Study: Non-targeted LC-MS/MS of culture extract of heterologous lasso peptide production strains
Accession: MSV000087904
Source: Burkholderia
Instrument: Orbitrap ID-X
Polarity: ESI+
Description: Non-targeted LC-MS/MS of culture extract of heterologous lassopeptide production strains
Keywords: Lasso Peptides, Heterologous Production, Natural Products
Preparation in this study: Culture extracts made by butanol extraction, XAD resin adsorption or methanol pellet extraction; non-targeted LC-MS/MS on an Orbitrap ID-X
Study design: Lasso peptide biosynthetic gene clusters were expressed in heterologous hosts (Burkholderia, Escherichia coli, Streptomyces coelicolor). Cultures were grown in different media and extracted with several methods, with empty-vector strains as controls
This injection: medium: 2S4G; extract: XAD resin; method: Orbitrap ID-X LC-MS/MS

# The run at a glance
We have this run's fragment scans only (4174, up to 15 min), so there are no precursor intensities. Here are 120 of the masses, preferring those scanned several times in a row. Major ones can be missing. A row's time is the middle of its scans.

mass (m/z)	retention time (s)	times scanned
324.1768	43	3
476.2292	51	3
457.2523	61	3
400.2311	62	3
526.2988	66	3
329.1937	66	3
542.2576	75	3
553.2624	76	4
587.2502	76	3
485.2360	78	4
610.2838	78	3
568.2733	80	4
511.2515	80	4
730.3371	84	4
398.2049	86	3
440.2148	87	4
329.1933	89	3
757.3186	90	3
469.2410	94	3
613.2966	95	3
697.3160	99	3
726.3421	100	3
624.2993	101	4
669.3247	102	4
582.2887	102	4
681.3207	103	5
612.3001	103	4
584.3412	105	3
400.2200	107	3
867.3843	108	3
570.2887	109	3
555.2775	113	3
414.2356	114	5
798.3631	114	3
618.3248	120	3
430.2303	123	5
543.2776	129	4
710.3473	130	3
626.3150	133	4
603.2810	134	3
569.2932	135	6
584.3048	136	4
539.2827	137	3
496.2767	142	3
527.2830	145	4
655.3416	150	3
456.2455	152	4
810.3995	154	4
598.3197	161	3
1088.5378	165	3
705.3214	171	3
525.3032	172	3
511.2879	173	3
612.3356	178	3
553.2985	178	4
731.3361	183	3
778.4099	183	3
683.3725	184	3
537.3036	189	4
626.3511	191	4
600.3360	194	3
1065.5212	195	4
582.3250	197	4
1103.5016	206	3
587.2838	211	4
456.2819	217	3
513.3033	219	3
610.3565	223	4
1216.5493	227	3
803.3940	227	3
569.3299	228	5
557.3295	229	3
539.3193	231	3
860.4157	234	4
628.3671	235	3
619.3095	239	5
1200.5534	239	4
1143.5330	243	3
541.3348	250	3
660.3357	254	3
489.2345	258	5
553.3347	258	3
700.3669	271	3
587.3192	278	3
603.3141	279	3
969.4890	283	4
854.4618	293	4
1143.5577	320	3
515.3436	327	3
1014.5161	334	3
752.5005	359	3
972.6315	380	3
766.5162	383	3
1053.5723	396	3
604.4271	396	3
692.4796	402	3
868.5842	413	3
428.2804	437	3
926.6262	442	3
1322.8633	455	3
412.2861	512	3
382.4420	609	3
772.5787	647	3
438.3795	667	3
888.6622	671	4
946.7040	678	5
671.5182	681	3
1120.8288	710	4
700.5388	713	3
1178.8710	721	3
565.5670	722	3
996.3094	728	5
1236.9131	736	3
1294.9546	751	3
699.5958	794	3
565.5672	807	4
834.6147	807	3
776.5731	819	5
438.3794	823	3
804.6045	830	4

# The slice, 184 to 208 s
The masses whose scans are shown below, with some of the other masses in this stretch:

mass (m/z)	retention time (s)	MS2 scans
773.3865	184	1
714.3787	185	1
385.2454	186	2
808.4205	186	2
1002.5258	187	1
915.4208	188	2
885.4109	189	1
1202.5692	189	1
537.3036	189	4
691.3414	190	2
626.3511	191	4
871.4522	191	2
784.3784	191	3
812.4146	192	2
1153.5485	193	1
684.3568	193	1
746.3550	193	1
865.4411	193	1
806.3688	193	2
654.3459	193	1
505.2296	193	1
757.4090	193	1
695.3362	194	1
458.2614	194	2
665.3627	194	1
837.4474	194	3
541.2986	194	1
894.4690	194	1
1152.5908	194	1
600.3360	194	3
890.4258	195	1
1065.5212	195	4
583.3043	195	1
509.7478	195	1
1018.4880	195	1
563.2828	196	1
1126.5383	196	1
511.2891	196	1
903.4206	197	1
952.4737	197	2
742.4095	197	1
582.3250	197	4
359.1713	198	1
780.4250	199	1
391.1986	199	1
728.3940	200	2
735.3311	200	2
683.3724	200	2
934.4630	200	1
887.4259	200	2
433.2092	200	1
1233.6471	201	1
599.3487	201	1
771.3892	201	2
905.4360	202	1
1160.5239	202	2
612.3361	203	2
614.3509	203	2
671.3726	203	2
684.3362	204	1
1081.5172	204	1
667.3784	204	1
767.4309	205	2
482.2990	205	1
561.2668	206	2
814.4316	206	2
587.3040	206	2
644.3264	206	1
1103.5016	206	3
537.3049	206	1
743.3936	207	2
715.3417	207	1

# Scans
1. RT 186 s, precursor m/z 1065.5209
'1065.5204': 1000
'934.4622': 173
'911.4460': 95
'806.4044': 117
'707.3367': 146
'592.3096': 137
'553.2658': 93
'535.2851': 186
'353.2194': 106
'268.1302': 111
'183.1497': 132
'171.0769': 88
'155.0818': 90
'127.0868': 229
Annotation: Low-mass fragments fit 171.0769 C7H11N2O3+.

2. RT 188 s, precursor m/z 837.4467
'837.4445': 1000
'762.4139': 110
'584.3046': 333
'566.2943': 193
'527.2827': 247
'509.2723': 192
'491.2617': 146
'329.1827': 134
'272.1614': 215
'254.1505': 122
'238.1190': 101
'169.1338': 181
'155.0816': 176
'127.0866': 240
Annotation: Losses from the precursor: C2H5NO2 to 762.4139. Low-mass fragments fit 169.1338 C9H17N2O+.

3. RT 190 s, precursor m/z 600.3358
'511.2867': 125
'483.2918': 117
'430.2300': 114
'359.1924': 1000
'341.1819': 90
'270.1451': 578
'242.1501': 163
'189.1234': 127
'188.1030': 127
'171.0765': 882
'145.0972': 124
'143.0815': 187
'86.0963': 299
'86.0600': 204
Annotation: Ion C26H46N7O9+, likely [M+H]+ of C26H45N7O9; structure open.
Fragment ions: 86.0600 C4H8NO+ | 86.0963 C5H12N+ | 143.0815 C6H11N2O2+ | 145.0972 C6H13N2O2+ | 171.0765 C7H11N2O3+ | 188.1030 C7H14N3O3+ | 189.1234 C8H17N2O3+ | 242.1501 C11H20N3O3+ | 270.1451 C12H20N3O4+ | 359.1924 C15H27N4O6+ | 430.2300 C18H32N5O7+ | 483.2918 C22H39N6O6+ | 511.2867 C23H39N6O7+ (C3H7NO2 lost)

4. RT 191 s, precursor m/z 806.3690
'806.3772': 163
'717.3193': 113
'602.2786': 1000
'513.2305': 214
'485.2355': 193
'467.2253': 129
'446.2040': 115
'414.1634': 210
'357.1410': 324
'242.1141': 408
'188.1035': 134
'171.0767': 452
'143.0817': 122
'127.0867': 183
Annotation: Ion C35H52N9O13+, likely [M+H]+ of C35H51N9O13; structure open.
Fragment ions: 143.0817 C6H11N2O2+ | 171.0767 C7H11N2O3+ | 188.1035 C7H14N3O3+ | 717.3193 C32H45N8O11+ (C3H7NO2 lost) | 806.3772 C35H52N9O13+ (precursor)
Possible structures for C35H51N9O13 [M+H]+ (probability): 14% CC(NC(=O)C(NC(=O)CNC(=O)C(CC(=O)O)NC(=O)C(C)NC(=O)CNC(=O)C1CC(O)CN1C(=O)C(Cc1ccccc1)NC(=O)CN)C(C)C)C(=O)O (in silico) | 86% something else

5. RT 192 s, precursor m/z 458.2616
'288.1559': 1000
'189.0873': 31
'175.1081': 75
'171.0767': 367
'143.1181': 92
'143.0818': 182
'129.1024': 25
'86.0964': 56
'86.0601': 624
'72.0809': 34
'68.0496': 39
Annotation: Ion C20H36N5O7+, likely [M+H]+ of C20H35N5O7; structure open. Likely class: Carboxylic acids and derivatives.
Fragment ions: 86.0601 C4H8NO+ | 86.0964 C5H12N+ | 143.0818 C6H11N2O2+ | 143.1181 C7H15N2O+ | 171.0767 C7H11N2O3+ | 175.1081 C7H15N2O3+ | 288.1559 C12H22N3O5+

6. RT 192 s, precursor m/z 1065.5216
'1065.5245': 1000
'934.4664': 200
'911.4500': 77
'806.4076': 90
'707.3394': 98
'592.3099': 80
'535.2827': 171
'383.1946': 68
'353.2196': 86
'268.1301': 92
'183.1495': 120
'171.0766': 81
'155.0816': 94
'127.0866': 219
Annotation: Low-mass fragments fit 171.0766 C7H11N2O3+.

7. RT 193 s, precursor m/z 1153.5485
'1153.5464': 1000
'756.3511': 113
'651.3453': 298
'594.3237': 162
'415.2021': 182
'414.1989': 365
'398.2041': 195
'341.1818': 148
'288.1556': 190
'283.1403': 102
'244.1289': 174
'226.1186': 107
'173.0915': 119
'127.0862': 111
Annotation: Low-mass fragments fit 173.0915 C7H13N2O3+.

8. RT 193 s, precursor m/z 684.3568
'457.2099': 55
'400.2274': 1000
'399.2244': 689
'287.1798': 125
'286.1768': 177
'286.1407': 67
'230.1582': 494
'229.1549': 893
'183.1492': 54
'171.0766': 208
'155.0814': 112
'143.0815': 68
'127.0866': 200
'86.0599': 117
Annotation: Ion C30H50N7O11+, likely [M+H]+ of C30H49N7O11; structure open.
Fragment ions: 86.0599 C4H8NO+ | 143.0815 C6H11N2O2+ | 171.0766 C7H11N2O3+ | 183.1492 C10H19N2O+ | 229.1549 C11H21N2O3+ | 287.1798 C22H23+

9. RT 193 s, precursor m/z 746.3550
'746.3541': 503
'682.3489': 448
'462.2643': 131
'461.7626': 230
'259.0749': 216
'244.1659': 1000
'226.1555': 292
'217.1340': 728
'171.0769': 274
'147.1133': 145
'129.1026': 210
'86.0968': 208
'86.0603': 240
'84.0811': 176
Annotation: Ion C35H52N7O9S+, likely [M+H]+ of C35H51N7O9S; structure open. Likely class: Polypeptides.
Fragment ions: 84.0811 C5H10N+ | 86.0603 C4H8NO+ | 86.0968 C5H12N+ | 129.1026 C6H13N2O+ | 147.1133 C6H15N2O2+ | 171.0769 C7H11N2O3+ | 217.1340 C13H17N2O+ | 226.1555 C11H20N3O2+ | 244.1659 C11H22N3O3+ | 746.3541 C35H52N7O9S+ (precursor)
Possible structures for C35H51N7O9S [M+H]+ (probability): 21% CS(=O)CCC(NC(=O)C1CCC(=O)N1)C(=O)N1CCCC1C(=O)NC(Cc1ccccc1)C(=O)N1CCCC1C(=O)NC(CCCCN)C(=O)O (in silico) | 79% something else

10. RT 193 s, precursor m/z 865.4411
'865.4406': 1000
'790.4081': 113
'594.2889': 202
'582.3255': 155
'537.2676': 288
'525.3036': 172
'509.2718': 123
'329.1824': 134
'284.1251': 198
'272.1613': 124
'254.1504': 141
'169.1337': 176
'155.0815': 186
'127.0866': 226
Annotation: Ion formula probably C38H61N10O13+.
Fragment ions: 169.1337 C9H17N2O+ | 254.1504 C12H20N3O3+ | 790.4081 C36H56N9O11+ (C2H5NO2 lost) | 865.4406 C38H61N10O13+ (precursor)

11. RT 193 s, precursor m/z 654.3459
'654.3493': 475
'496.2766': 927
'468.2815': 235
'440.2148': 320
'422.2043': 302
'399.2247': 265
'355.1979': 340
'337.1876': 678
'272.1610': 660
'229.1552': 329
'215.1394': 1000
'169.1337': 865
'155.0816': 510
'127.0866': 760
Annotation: Low-mass fragments fit 169.1337 C9H17N2O+. Formula candidates: C29H48N7O10+, score 0.16.

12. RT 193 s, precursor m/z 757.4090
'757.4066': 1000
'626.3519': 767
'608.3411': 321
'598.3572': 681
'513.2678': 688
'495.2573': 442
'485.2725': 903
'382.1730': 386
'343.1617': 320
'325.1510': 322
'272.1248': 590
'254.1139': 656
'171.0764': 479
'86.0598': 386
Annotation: Low-mass fragments fit 171.0764 C7H11N2O3+, 86.0598 C4H8NO+.

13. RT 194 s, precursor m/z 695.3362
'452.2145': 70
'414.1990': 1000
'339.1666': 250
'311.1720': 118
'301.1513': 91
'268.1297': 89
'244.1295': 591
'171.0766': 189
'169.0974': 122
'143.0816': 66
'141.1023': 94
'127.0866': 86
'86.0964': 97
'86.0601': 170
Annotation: Ion C30H47N8O11+, likely [M+H]+ of C30H46N8O11; structure open. Likely class: Polypeptides.
Fragment ions: 86.0601 C4H8NO+ | 86.0964 C5H12N+ | 141.1023 C7H13N2O+ | 143.0816 C6H11N2O2+ | 169.0974 C8H13N2O2+ | 171.0766 C7H11N2O3+ | 244.1295 C10H18N3O4+

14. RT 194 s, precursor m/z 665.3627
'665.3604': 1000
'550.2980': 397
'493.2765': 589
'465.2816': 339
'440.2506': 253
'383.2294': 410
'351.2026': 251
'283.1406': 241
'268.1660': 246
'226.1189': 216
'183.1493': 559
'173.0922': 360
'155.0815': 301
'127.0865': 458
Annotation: Ion C30H49N8O9+, likely [M+H]+ of C30H48N8O9; structure open.
Fragment ions: 173.0922 C7H13N2O3+ | 183.1493 C10H19N2O+ | 226.1189 C10H16N3O3+ | 268.1660 C13H22N3O3+ | 440.2506 C20H34N5O6+ | 493.2765 C23H37N6O6+ | 550.2980 C25H40N7O7+ | 665.3604 C30H49N8O9+ (precursor)

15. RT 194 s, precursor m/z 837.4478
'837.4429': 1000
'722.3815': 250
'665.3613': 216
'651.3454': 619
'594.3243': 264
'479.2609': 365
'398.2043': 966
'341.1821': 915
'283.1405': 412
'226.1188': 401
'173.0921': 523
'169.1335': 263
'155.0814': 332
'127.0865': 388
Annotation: Ion formula probably C37H61N10O12+. This ion alone may not settle the call.
Fragment ions: 169.1335 C9H17N2O+ | 173.0921 C7H13N2O3+ | 226.1188 C10H16N3O3+ | 651.3454 C29H47N8O9+ | 665.3613 C30H49N8O9+ | 722.3815 C32H52N9O10+ | 837.4429 C37H61N10O12+ (precursor)

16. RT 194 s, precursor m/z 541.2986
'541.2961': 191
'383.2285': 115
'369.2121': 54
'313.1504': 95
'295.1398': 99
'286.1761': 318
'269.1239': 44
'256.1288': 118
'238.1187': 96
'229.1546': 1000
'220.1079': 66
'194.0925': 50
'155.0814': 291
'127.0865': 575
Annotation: Ion C24H41N6O8+, likely [M+H]+ of C24H40N6O8; structure open. Likely class: Polypeptides.
Fragment ions: 194.0925 C9H12N3O2+ | 220.1079 C11H14N3O2+ | 229.1546 C11H21N2O3+ | 238.1187 C11H16N3O3+ | 256.1288 C11H18N3O4+ | 286.1761 C13H24N3O4+ | 313.1504 C13H21N4O5+ | 369.2121 C17H29N4O5+ | 383.2285 C18H31N4O5+ | 541.2961 C24H41N6O8+ (precursor)

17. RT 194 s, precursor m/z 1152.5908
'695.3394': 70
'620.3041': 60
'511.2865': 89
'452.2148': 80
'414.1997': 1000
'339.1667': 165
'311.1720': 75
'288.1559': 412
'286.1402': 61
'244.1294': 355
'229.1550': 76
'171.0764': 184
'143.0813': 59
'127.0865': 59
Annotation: Low-mass fragments fit 171.0764 C7H11N2O3+, 143.0813 C6H11N2O2+.

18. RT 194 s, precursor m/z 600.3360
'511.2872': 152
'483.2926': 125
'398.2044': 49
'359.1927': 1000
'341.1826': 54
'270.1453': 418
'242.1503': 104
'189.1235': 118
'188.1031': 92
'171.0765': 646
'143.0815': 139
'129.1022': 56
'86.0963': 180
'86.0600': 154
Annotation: Ion C26H46N7O9+, likely [M+H]+ of C26H45N7O9; structure open.
Fragment ions: 86.0600 C4H8NO+ | 86.0963 C5H12N+ | 129.1022 C6H13N2O+ | 143.0815 C6H11N2O2+ | 171.0765 C7H11N2O3+ | 188.1031 C7H14N3O3+ | 189.1235 C8H17N2O3+ | 242.1503 C11H20N3O3+ | 341.1826 C15H25N4O5+ | 359.1927 C15H27N4O6+ | 398.2044 C17H28N5O6+ | 483.2926 C22H39N6O6+ | 511.2872 C23H39N6O7+ (C3H7NO2 lost)

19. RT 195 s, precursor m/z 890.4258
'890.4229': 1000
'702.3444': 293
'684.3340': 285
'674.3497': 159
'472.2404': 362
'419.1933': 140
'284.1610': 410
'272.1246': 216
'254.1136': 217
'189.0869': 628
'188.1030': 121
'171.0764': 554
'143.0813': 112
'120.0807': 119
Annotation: Ion C40H60N9O14+, likely [M+H]+ of C40H59N9O14; structure open.
Fragment ions: 120.0807 C8H10N+ | 143.0813 C6H11N2O2+ | 171.0764 C7H11N2O3+ | 188.1030 C7H14N3O3+ | 189.0869 C7H13N2O4+ | 254.1136 C11H16N3O4+ | 890.4229 C40H60N9O14+ (precursor)

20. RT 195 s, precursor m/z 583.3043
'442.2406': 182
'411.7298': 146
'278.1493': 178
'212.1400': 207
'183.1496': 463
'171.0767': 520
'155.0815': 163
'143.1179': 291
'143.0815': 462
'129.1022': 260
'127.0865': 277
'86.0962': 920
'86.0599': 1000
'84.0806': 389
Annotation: Low-mass fragments fit 171.0767 C7H11N2O3+, 143.1179 C7H15N2O+, 143.0815 C6H11N2O2+, 129.1022 C6H13N2O+, 86.0962 C5H12N+, 86.0599 C4H8NO+, 84.0806 C5H10N+.

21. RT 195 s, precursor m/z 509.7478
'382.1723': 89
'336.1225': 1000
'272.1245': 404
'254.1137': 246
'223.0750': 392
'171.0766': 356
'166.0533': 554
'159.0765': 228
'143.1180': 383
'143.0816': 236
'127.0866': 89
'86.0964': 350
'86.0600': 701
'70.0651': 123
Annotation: Low-mass fragments fit 171.0766 C7H11N2O3+, 159.0765 C6H11N2O3+, 143.1180 C7H15N2O+, 143.0816 C6H11N2O2+, 86.0964 C5H12N+, 86.0600 C4H8NO+, 70.0651 C4H8N+.

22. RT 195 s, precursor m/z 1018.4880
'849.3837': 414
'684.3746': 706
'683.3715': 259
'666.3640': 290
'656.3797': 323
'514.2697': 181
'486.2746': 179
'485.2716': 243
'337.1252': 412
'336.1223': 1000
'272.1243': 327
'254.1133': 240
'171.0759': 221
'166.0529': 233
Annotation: Low-mass fragments fit 171.0759 C7H11N2O3+.

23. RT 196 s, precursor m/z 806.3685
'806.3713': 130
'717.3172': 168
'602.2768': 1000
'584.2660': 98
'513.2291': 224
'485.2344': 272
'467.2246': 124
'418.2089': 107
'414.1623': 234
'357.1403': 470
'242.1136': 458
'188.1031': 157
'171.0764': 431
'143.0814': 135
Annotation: Ion C35H52N9O13+, likely [M+H]+ of C35H51N9O13; structure open. This scan alone may not settle the call.
Fragment ions: 143.0814 C6H11N2O2+ | 171.0764 C7H11N2O3+ | 188.1031 C7H14N3O3+ | 242.1136 C10H16N3O4+ | 806.3713 C35H52N9O13+ (precursor)
Possible structures for C35H51N9O13 [M+H]+ (probability): 10% CC(NC(=O)C(NC(=O)CNC(=O)C(CC(=O)O)NC(=O)C(C)NC(=O)CNC(=O)C1CC(O)CN1C(=O)C(Cc1ccccc1)NC(=O)CN)C(C)C)C(=O)O (in silico) | 90% something else

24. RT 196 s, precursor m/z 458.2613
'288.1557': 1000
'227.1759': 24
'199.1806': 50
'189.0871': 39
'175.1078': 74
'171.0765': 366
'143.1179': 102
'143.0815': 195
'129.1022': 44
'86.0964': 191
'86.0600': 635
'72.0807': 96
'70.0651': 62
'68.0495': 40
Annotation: Ion C20H36N5O7+, likely [M+H]+ of C20H35N5O7; structure open. Likely class: Carboxylic acids and derivatives.
Fragment ions: 70.0651 C4H8N+ | 72.0807 C4H10N+ | 86.0600 C4H8NO+ | 86.0964 C5H12N+ | 129.1022 C6H13N2O+ | 143.0815 C6H11N2O2+ | 143.1179 C7H15N2O+ | 171.0765 C7H11N2O3+ | 175.1078 C7H15N2O3+ | 199.1806 C11H23N2O+ | 288.1557 C12H22N3O5+

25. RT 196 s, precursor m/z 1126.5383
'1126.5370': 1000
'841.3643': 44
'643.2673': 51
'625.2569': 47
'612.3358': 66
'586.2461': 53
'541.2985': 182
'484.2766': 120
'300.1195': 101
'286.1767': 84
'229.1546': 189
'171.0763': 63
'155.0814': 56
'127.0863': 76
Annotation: Low-mass fragments fit 171.0763 C7H11N2O3+.

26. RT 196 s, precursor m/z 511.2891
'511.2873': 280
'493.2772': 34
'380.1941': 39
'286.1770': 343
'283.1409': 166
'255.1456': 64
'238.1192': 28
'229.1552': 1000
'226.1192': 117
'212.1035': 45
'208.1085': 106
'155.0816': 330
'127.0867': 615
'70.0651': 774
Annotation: Ion C23H39N6O7+, likely [M+H]+ of C23H38N6O7; structure open.
Fragment ions: 70.0651 C4H8N+ | 208.1085 C10H14N3O2+ | 212.1035 C9H14N3O3+ | 226.1192 C10H16N3O3+ | 229.1552 C11H21N2O3+ | 255.1456 C11H19N4O3+ | 283.1409 C12H19N4O4+ | 286.1770 C13H24N3O4+ | 511.2873 C23H39N6O7+ (precursor)

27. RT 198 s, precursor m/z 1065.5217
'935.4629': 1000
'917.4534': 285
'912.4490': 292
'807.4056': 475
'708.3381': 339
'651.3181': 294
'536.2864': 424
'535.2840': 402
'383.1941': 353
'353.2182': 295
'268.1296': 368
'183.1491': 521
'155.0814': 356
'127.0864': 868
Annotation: Unassigned.

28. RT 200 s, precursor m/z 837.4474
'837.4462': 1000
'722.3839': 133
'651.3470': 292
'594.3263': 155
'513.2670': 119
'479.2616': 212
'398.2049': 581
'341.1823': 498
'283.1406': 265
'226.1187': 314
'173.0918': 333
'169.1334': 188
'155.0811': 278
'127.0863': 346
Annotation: Ion formula probably C37H61N10O12+. This ion alone may not settle the call.
Fragment ions: 169.1334 C9H17N2O+ | 173.0918 C7H13N2O3+ | 226.1187 C10H16N3O3+ | 837.4462 C37H61N10O12+ (precursor)

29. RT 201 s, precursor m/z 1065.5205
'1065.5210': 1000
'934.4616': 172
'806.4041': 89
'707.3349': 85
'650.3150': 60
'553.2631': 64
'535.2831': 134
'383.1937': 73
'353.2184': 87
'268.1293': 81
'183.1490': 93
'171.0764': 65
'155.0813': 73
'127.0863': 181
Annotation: Low-mass fragments fit 171.0764 C7H11N2O3+.

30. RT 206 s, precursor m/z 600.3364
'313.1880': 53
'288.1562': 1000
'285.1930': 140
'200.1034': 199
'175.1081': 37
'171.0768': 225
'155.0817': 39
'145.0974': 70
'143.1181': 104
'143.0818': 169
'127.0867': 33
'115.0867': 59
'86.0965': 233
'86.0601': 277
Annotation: Ion C26H46N7O9+, likely [M+H]+ of C26H45N7O9; structure open. Likely class: Polypeptides.
Fragment ions: 86.0601 C4H8NO+ | 86.0965 C5H12N+ | 115.0867 C5H11N2O+ | 143.0818 C6H11N2O2+ | 143.1181 C7H15N2O+ | 145.0974 C6H13N2O2+ | 171.0768 C7H11N2O3+ | 200.1034 C8H14N3O3+ | 285.1930 C13H25N4O3+ | 313.1880 C14H25N4O4+

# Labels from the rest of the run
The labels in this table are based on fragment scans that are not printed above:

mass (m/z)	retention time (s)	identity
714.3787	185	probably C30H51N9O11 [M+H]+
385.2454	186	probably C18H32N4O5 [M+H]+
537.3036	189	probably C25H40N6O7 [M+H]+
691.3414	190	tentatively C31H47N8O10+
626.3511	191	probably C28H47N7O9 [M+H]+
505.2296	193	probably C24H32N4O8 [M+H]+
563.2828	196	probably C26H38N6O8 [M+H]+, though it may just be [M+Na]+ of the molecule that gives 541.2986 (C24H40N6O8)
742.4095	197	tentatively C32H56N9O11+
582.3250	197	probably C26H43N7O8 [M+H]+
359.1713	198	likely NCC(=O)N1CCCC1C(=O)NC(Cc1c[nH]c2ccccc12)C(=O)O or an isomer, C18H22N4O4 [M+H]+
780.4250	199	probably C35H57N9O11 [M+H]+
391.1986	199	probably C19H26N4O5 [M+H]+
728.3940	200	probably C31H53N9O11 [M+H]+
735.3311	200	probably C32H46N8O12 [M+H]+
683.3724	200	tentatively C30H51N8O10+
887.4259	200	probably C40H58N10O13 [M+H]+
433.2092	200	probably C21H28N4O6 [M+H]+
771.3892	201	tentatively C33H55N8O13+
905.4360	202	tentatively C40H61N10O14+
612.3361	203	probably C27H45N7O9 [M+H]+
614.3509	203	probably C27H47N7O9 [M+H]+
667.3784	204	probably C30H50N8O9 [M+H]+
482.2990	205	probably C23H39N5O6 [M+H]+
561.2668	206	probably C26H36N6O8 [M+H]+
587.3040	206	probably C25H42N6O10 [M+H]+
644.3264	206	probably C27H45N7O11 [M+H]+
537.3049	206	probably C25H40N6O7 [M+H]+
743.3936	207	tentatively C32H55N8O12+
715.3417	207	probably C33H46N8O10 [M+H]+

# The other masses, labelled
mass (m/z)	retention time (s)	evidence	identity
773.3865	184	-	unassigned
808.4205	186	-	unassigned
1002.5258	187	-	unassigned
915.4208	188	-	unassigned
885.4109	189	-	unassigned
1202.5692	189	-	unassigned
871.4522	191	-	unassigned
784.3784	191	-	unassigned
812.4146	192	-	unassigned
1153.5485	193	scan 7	unassigned
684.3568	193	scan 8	probably C30H49N7O11 [M+H]+
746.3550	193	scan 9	probably C35H51N7O9S [M+H]+
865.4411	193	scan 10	tentatively C38H61N10O13+
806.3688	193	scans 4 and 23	probably C35H51N9O13 [M+H]+
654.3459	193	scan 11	unassigned
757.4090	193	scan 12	unassigned
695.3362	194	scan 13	probably C30H46N8O11 [M+H]+
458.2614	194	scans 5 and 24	probably C20H35N5O7 [M+H]+
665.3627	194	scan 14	probably C30H48N8O9 [M+H]+
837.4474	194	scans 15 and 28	tentatively C37H61N10O12+
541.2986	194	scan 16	probably C24H40N6O8 [M+H]+
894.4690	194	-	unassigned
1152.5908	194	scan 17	unassigned
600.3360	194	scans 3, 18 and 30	probably C26H45N7O9 [M+H]+
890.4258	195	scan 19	probably C40H59N9O14 [M+H]+
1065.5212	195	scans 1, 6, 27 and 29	unassigned
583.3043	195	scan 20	unassigned
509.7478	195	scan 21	unassigned
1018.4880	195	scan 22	unassigned
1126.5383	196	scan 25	unassigned
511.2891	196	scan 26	probably C23H38N6O7 [M+H]+
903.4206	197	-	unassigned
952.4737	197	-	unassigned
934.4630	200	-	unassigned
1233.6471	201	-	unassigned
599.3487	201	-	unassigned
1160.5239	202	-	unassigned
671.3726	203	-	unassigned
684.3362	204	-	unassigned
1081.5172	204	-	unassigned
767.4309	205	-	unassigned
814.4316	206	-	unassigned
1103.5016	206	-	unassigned